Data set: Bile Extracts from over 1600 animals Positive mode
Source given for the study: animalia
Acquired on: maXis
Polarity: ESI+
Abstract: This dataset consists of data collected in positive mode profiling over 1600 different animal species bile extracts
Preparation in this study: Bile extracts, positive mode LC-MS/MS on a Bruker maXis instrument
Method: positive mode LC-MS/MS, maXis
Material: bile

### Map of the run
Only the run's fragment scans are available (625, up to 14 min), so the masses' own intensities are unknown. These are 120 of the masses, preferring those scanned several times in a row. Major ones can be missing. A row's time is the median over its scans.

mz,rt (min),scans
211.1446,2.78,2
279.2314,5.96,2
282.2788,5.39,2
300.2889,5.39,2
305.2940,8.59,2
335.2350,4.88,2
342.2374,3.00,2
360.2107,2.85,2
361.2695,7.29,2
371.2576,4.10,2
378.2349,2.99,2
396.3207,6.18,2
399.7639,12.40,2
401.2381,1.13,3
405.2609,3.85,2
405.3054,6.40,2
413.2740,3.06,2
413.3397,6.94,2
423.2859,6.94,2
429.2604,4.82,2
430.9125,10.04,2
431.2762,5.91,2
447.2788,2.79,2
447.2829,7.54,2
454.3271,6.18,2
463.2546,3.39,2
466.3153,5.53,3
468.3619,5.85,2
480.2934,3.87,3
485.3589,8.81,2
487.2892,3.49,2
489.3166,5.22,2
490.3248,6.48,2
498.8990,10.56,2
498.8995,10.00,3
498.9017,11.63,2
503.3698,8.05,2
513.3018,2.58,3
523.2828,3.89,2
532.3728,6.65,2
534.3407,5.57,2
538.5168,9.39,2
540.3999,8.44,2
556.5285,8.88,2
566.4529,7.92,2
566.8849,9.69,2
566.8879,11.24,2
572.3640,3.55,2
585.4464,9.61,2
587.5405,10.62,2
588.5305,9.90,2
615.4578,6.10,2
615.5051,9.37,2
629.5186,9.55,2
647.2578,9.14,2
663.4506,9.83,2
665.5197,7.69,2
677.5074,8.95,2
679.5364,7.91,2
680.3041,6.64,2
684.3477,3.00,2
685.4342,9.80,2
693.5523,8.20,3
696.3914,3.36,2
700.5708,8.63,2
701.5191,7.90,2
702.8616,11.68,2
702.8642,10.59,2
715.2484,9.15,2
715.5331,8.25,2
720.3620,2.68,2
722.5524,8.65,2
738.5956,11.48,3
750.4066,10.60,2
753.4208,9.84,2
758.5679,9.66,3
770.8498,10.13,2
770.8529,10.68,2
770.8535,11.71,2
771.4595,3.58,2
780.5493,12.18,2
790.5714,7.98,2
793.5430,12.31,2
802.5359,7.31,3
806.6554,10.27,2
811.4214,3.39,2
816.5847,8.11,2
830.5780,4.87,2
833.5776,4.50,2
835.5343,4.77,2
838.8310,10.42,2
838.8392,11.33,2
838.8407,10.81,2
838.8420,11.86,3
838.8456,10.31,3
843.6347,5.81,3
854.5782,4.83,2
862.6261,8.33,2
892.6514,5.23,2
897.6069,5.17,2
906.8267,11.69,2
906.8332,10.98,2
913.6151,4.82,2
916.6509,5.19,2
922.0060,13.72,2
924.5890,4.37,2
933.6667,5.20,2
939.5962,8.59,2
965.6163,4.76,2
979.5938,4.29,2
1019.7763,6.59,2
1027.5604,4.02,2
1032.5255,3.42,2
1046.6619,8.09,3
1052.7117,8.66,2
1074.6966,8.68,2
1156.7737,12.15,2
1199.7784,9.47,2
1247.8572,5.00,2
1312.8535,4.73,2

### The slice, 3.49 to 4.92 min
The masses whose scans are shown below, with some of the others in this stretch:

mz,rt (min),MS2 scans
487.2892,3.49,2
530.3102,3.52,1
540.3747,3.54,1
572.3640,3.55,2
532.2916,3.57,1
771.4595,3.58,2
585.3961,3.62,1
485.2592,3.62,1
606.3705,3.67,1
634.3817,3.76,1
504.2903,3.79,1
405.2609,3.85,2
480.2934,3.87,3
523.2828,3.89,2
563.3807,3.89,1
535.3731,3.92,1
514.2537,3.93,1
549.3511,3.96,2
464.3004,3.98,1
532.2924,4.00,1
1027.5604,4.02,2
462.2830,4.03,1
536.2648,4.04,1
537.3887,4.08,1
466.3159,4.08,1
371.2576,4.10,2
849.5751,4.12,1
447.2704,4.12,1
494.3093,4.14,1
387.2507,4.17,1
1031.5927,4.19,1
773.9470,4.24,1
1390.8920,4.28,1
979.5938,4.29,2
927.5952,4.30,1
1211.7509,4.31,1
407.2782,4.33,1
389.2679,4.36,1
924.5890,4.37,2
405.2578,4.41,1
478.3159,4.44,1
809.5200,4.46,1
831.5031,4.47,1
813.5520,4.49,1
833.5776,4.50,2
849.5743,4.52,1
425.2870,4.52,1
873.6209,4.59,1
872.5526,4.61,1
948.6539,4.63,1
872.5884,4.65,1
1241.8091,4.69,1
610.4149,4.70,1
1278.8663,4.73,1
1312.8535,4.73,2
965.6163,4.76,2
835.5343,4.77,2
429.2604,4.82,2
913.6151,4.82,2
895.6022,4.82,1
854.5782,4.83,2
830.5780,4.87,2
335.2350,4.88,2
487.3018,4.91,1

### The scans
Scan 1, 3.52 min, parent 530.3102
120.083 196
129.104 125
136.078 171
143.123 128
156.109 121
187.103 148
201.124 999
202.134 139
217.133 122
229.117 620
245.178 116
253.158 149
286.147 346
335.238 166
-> By mass alone: 129.104 C6H13N2O+. No confident formula. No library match.

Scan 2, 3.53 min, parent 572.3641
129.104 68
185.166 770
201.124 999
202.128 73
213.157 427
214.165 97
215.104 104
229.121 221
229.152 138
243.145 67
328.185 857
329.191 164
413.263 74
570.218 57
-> Assigned product ions: 215.104 C9H15N2O4+, 201.124 C9H17N2O3+, 185.166 C10H21N2O+. Likely formula C27H49N5O8 ([M+H]+, ion C27H50N5O8+). Confidence 0.86.

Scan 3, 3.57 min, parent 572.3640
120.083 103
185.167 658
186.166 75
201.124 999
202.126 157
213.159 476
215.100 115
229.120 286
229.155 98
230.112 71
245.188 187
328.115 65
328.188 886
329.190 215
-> Peaks explained: 328.188 C15H26N3O5+, 201.124 C9H17N2O3+. Likely formula C27H49N5O8 ([M+H]+, ion C27H50N5O8+). Confidence 0.86.

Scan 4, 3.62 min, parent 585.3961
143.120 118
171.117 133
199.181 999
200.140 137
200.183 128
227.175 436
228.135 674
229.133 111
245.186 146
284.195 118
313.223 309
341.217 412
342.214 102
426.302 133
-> Assigned product ions: 228.135 C10H18N3O3+, 227.175 C12H23N2O2+, 199.181 C11H23N2O+. Tentative composition C28H53N6O7+. Confidence 0.65.

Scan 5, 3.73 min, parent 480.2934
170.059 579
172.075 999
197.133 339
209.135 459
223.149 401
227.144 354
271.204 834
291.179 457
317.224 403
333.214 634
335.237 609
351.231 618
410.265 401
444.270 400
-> Likely formula C26H41NO7 ([M+H]+, ion C26H42NO7+). A better scan would help confirm this. Confidence 0.80.

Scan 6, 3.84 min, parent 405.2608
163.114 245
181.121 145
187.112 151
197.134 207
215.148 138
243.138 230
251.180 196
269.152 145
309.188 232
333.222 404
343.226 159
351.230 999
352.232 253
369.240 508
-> Assigned product ions: 369.240 C24H33O3+, 351.230 C24H31O2+. Likely formula C24H36O5 ([M+H]+, ion C24H37O5+). Confidence 0.78.

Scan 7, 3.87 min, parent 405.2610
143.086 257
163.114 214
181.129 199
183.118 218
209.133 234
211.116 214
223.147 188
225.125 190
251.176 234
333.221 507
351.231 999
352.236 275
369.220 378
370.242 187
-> Precursor loses 3 H2O to 351.231. Ion formula C24H37O5+; adduct and structure open. A better scan would help confirm this. Much of the strong signal is not assigned to this ion.

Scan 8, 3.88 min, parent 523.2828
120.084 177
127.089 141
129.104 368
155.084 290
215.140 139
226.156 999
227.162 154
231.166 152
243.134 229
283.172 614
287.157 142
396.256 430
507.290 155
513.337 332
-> By mass alone: 129.104 C6H13N2O+. Candidate ion formulas, none certain: C27H43N2O6S+, score 0.11. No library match.

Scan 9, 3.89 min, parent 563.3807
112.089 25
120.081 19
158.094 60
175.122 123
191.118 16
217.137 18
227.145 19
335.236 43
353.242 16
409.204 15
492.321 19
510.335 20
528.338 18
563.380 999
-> Fragments: 175.122 C11H15N2+, 158.094 C6H12N3O2+. Likely formula C30H50N4O6 ([M+H]+, ion C30H51N4O6+). Confidence 0.92.
Ranked candidates for C30H50N4O6 [M+H]+: CC(CCC(=O)NC(CCCNC(=N)N)C(=O)O)C1CCC2C3C(O)CC4CC(=O)CCC4(C)C3CC(O)C12C (in silico), p=12%; none of these, p=88%

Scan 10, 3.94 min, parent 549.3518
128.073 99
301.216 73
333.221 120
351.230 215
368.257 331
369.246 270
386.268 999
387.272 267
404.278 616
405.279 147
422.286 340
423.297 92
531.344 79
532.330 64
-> Candidate ion formulas, none certain: C30H49N2O7+, score 0.27. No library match.

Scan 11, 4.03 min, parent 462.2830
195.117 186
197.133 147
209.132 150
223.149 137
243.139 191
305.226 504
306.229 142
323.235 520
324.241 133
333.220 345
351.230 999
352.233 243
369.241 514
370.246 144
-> Assigned product ions: 369.241 C24H33O3+, 351.230 C24H31O2+, 323.235 C23H31O+. Ion formula C26H40NO6+; adduct and structure open. Confidence 0.96. Class: Steroids and steroid derivatives.

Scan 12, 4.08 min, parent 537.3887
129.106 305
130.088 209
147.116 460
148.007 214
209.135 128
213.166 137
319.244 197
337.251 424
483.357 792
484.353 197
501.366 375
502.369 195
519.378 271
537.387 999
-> Assigned product ions: 483.357 C30H47N2O3+, 337.251 C19H33N2O3+, 147.116 C11H15+. Likely formula C30H52N2O6 ([M+H]+, ion C30H53N2O6+). Confidence 0.93. Class: Steroids and steroid derivatives.
Ranked candidates for C30H52N2O6 [M+H]+: Lys-CA, CC(CCC(=O)NC(CCCCN)C(=O)O)C1CCC2C3C(O)CC4CC(O)CCC4(C)C3CC(O)C12C, p=15%; none of these, p=85%

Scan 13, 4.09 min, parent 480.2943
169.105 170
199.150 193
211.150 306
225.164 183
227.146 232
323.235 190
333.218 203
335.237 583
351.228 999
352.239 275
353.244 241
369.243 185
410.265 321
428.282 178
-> Likely formula C26H41NO7 ([M+H]+, ion C26H42NO7+). A better scan would help confirm this. Confidence 0.79.

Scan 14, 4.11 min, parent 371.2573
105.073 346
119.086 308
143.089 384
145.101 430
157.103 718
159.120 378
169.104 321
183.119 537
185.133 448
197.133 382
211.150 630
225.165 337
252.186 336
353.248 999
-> Fragment formulas: 353.248 C24H33O2+, 157.103 C12H13+. Ion formula C24H35O3+; adduct and structure open. Confidence 1.00. Class: Steroids and steroid derivatives.

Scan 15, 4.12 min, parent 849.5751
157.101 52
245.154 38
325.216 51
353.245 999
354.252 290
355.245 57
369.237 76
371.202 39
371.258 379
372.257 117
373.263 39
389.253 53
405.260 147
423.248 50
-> Fragments: 371.258 C24H35O3+, 353.245 C24H33O2+. Tentative composition C48H81O12+. Confidence 0.79.

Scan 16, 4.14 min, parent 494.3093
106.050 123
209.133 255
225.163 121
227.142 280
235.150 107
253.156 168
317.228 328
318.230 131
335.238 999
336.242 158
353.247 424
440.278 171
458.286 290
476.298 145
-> Precursor loses H2O to 476.298, 2 H2O to 458.286, 3 H2O to 440.278. By mass alone: 106.050 C3H8NO3+. No confident formula. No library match. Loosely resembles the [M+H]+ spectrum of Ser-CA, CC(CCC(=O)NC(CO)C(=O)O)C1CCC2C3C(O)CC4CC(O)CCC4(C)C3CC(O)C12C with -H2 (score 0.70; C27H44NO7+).

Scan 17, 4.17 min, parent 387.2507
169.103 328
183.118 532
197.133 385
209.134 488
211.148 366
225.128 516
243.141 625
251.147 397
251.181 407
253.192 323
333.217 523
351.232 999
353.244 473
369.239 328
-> Tentative composition C24H35O4+. This ion alone may not settle the call. Confidence 0.76.

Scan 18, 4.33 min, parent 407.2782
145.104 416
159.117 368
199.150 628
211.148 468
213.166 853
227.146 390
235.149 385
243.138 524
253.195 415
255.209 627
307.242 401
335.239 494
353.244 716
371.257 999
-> Fragments: 371.257 C24H35O3+, 213.166 C16H21+. Ion formula C24H39O5+; adduct and structure open. Confidence 1.00.
Ranked candidates for C24H38O5 [M+H]+: 3-alpha-7-beta-12-keto, CC(CCC(=O)O)C1CCC2C3C(O)CC4CC(O)CCC4(C)C3CC(=O)C12C, p=21%; 7-Ketodeoxycholic acid, CC(CCC(=O)O)C1CCC2C3C(=O)CC4CC(O)CCC4(C)C3CC(O)C12C, p=8%; none of these, p=71%

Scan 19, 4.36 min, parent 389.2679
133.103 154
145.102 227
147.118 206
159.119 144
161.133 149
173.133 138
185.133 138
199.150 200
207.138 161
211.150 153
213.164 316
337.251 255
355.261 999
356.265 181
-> Peaks explained: 213.164 C16H21+, 147.118 C11H15+, 145.102 C11H13+. Ion formula C24H37O4+; adduct and structure open. Confidence 1.00.

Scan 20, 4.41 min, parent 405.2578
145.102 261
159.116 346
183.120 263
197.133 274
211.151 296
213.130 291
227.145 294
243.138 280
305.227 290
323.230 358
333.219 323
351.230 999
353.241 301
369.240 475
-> Precursor loses 2 H2O to 369.240, 3 H2O to 351.230. Candidate ion formulas, none certain: C19H37N2O7+, score 0.18. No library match.

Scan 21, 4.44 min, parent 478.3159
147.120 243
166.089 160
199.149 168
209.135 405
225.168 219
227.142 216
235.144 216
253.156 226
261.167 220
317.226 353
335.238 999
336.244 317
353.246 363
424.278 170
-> Peaks explained: 353.246 C24H33O2+, 335.238 C24H31O+, 317.226 C24H29+, 261.167 C20H21+, 227.142 C16H19O+, 209.135 C16H17+. Tentative composition C27H44NO6+. Confidence 0.66.

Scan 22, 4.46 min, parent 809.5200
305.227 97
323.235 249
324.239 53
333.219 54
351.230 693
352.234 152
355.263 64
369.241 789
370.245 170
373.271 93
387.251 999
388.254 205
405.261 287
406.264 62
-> Ion formula C48H73O10+; adduct and structure open. Confidence 1.00.

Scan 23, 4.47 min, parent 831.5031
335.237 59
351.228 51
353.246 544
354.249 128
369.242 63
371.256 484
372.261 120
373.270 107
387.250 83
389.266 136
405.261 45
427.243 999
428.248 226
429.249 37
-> [2M+Na]+ of C24H36O5; a weak lead is 3a-7,12-diketo-cholanic-acid, CC(CCC(=O)O)C1CCC2C3C(=O)CC4CC(O)CCC4(C)C3CC(=O)C12C or something close to it. This ion alone may not settle the call. Confidence 0.68.

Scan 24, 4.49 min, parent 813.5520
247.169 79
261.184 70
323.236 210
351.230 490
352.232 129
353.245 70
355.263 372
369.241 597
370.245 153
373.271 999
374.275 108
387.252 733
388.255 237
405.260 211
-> Peaks explained: 387.252 C24H35O4+, 373.271 C24H37O3+, 369.241 C24H33O3+, 351.230 C24H31O2+. Tentative composition C48H77O10+. Confidence 0.71.

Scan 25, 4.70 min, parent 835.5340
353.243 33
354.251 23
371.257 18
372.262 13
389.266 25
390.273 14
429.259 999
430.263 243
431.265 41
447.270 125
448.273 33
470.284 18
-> Ion formula C48H76NaO10+; adduct and structure open. Confidence 0.97. Class: Steroids and steroid derivatives.

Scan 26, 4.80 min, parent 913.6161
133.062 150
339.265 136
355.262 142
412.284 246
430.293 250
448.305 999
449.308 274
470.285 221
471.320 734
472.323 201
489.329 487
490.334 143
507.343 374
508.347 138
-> Peaks explained: 470.285 C35H36N+, 412.284 C26H38NO3+. [M+H]+ of C52H84N2O11; a weak lead is CC(CCC(=O)NCC(=O)OC1CCC2(C)C(C1)CC(O)C1C2CC(O)C2(C)C(C(C)CCC(=O)NCC(=O)O)CCC12)C1CCC2C3C(O)CC4CC(O)CCC4(C)C3CC(O)C12C or something close to it. Confidence 0.50.
Ranked candidates for C52H84N2O11 [M+H]+: CC(CCC(=O)NCC(=O)OC1CCC2(C)C(C1)CC(O)C1C2CC(O)C2(C)C(C(C)CCC(=O)NCC(=O)O)CCC12)C1CCC2C3C(O)CC4CC(O)CCC4(C)C3CC(O)C12C, p=40%; CC(CCC(=O)NCC(=O)OC1CC2C(C(O)CC3CC(O)CCC32C)C2CCC(C(C)CCC(=O)C(N)C(=O)O)C12C)C1CCC2C3C(O)CC4CC(O)CCC4(C)C3CC(O)C12C, p=10%; none of these, p=50%

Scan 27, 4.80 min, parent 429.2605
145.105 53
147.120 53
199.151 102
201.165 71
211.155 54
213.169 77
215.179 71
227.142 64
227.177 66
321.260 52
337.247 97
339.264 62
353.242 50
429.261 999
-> Tentative composition C24H38NaO5+. A better scan would help confirm this. Confidence 0.86.

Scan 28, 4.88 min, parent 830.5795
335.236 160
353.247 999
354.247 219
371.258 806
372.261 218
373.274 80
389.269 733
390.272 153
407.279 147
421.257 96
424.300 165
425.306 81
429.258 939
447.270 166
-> [2M+NH4]+ of C24H38O5; a weak lead is 3-Dehydrocholic acid, CC(CCC(=O)O)C1CCC2C3C(O)CC4CC(=O)CCC4(C)C3CC(O)C12C or something close to it. This ion alone may not settle the call. Confidence 0.70.

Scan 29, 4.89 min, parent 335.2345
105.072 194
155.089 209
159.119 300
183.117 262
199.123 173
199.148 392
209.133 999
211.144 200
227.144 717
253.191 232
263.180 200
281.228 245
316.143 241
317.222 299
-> Ion formula C24H31O+; adduct and structure open. May be an in-source fragment. Confidence 0.91.

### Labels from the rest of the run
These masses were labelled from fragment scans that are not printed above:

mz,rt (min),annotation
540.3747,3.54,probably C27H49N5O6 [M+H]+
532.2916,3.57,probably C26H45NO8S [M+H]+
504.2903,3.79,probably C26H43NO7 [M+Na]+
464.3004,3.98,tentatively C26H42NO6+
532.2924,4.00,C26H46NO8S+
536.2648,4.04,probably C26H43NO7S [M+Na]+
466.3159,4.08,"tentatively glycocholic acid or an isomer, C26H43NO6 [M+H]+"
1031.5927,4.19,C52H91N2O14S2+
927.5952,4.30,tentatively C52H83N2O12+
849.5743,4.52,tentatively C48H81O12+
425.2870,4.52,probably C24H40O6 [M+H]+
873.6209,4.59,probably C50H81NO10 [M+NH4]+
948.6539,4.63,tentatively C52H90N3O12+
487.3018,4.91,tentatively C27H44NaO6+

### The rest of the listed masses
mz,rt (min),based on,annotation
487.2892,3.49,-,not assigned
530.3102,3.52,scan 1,not assigned
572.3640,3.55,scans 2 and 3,probably C27H49N5O8 [M+H]+
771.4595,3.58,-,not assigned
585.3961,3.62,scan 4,tentatively C28H53N6O7+
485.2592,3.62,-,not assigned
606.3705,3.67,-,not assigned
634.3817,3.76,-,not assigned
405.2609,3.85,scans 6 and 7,probably C24H36O5 [M+H]+
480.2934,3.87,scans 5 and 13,probably C26H41NO7 [M+H]+
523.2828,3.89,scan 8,not assigned
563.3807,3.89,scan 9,probably C30H50N4O6 [M+H]+
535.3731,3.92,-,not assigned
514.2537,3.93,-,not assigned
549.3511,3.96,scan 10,not assigned
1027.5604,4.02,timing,probably [2M+H]+ of the molecule that gives 536.2648 (C26H43NO7S)
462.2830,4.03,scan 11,C26H40NO6+
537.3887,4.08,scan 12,probably C30H52N2O6 [M+H]+
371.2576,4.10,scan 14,C24H35O3+
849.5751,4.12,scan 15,tentatively C48H81O12+
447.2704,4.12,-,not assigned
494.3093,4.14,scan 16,not assigned
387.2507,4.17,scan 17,tentatively C24H35O4+
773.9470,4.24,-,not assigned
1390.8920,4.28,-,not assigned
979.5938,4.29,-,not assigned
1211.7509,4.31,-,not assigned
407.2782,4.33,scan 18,C24H39O5+
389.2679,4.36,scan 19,C24H37O4+
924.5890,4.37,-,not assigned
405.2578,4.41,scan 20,not assigned
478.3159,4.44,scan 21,tentatively C27H44NO6+
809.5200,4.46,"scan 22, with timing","probably [2M+H]+ of the molecule that gives 831.5031 (tentatively 3a-7,12-diketo-cholanic-acid or an isomer)"
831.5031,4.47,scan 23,"tentatively 3a-7,12-diketo-cholanic-acid or an isomer, C24H36O5 [2M+Na]+"
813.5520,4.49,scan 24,tentatively C48H77O10+
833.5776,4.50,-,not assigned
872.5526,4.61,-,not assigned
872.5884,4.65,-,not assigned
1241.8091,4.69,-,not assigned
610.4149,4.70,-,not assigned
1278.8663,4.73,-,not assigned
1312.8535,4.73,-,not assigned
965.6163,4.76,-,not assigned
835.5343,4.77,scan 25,C48H76NaO10+
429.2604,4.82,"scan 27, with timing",probably [M+Na]+ of the molecule that gives 830.5780 (tentatively 3-Dehydrocholic acid or an isomer)
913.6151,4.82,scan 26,"tentatively CC(CCC(=O)NCC(=O)OC1CCC2(C)C(C1)CC(O)C1C2CC(O)C2(C)C(C(C)CCC(=O)NCC(=O)O)CCC12)C1CCC2C3C(O)CC4CC(O)CCC4(C)C3CC(O)C12C or an isomer, C52H84N2O11 [M+H]+"
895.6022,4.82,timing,probably [M+H-H2O]+ of the molecule that gives 913.6151 (C52H84N2O11)
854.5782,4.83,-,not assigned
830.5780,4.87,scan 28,"tentatively 3-Dehydrocholic acid or an isomer, C24H38O5 [2M+NH4]+"
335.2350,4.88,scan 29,probably C24H31O+

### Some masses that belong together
- At 4.04 min, 2 masses probably come from one molecule, C26H43NO7S: 536.2648 [M+Na]+ and 1027.5604 [2M+H]+.
- At 4.47 min, 2 masses probably come from one molecule, tentatively 3a-7,12-diketo-cholanic-acid or an isomer (C24H36O5): 831.5031 [2M+Na]+ and 809.5200 [2M+H]+.
- At 4.82 min, 2 masses probably come from one molecule, tentatively CC(CCC(=O)NCC(=O)OC1CCC2(C)C(C1)CC(O)C1C2CC(O)C2(C)C(C(C)CCC(=O)NCC(=O)O)CCC12)C1CCC2C3C(O)CC4CC(O)CCC4(C)C3CC(O)C12C or an isomer (C52H84N2O11): 913.6151 [M+H]+ and 895.6022 [M+H-H2O]+.
- At 4.87 min, 2 masses probably come from one molecule, tentatively 3-Dehydrocholic acid or an isomer (C24H38O5): 830.5780 [2M+NH4]+ and 429.2604 [M+Na]+.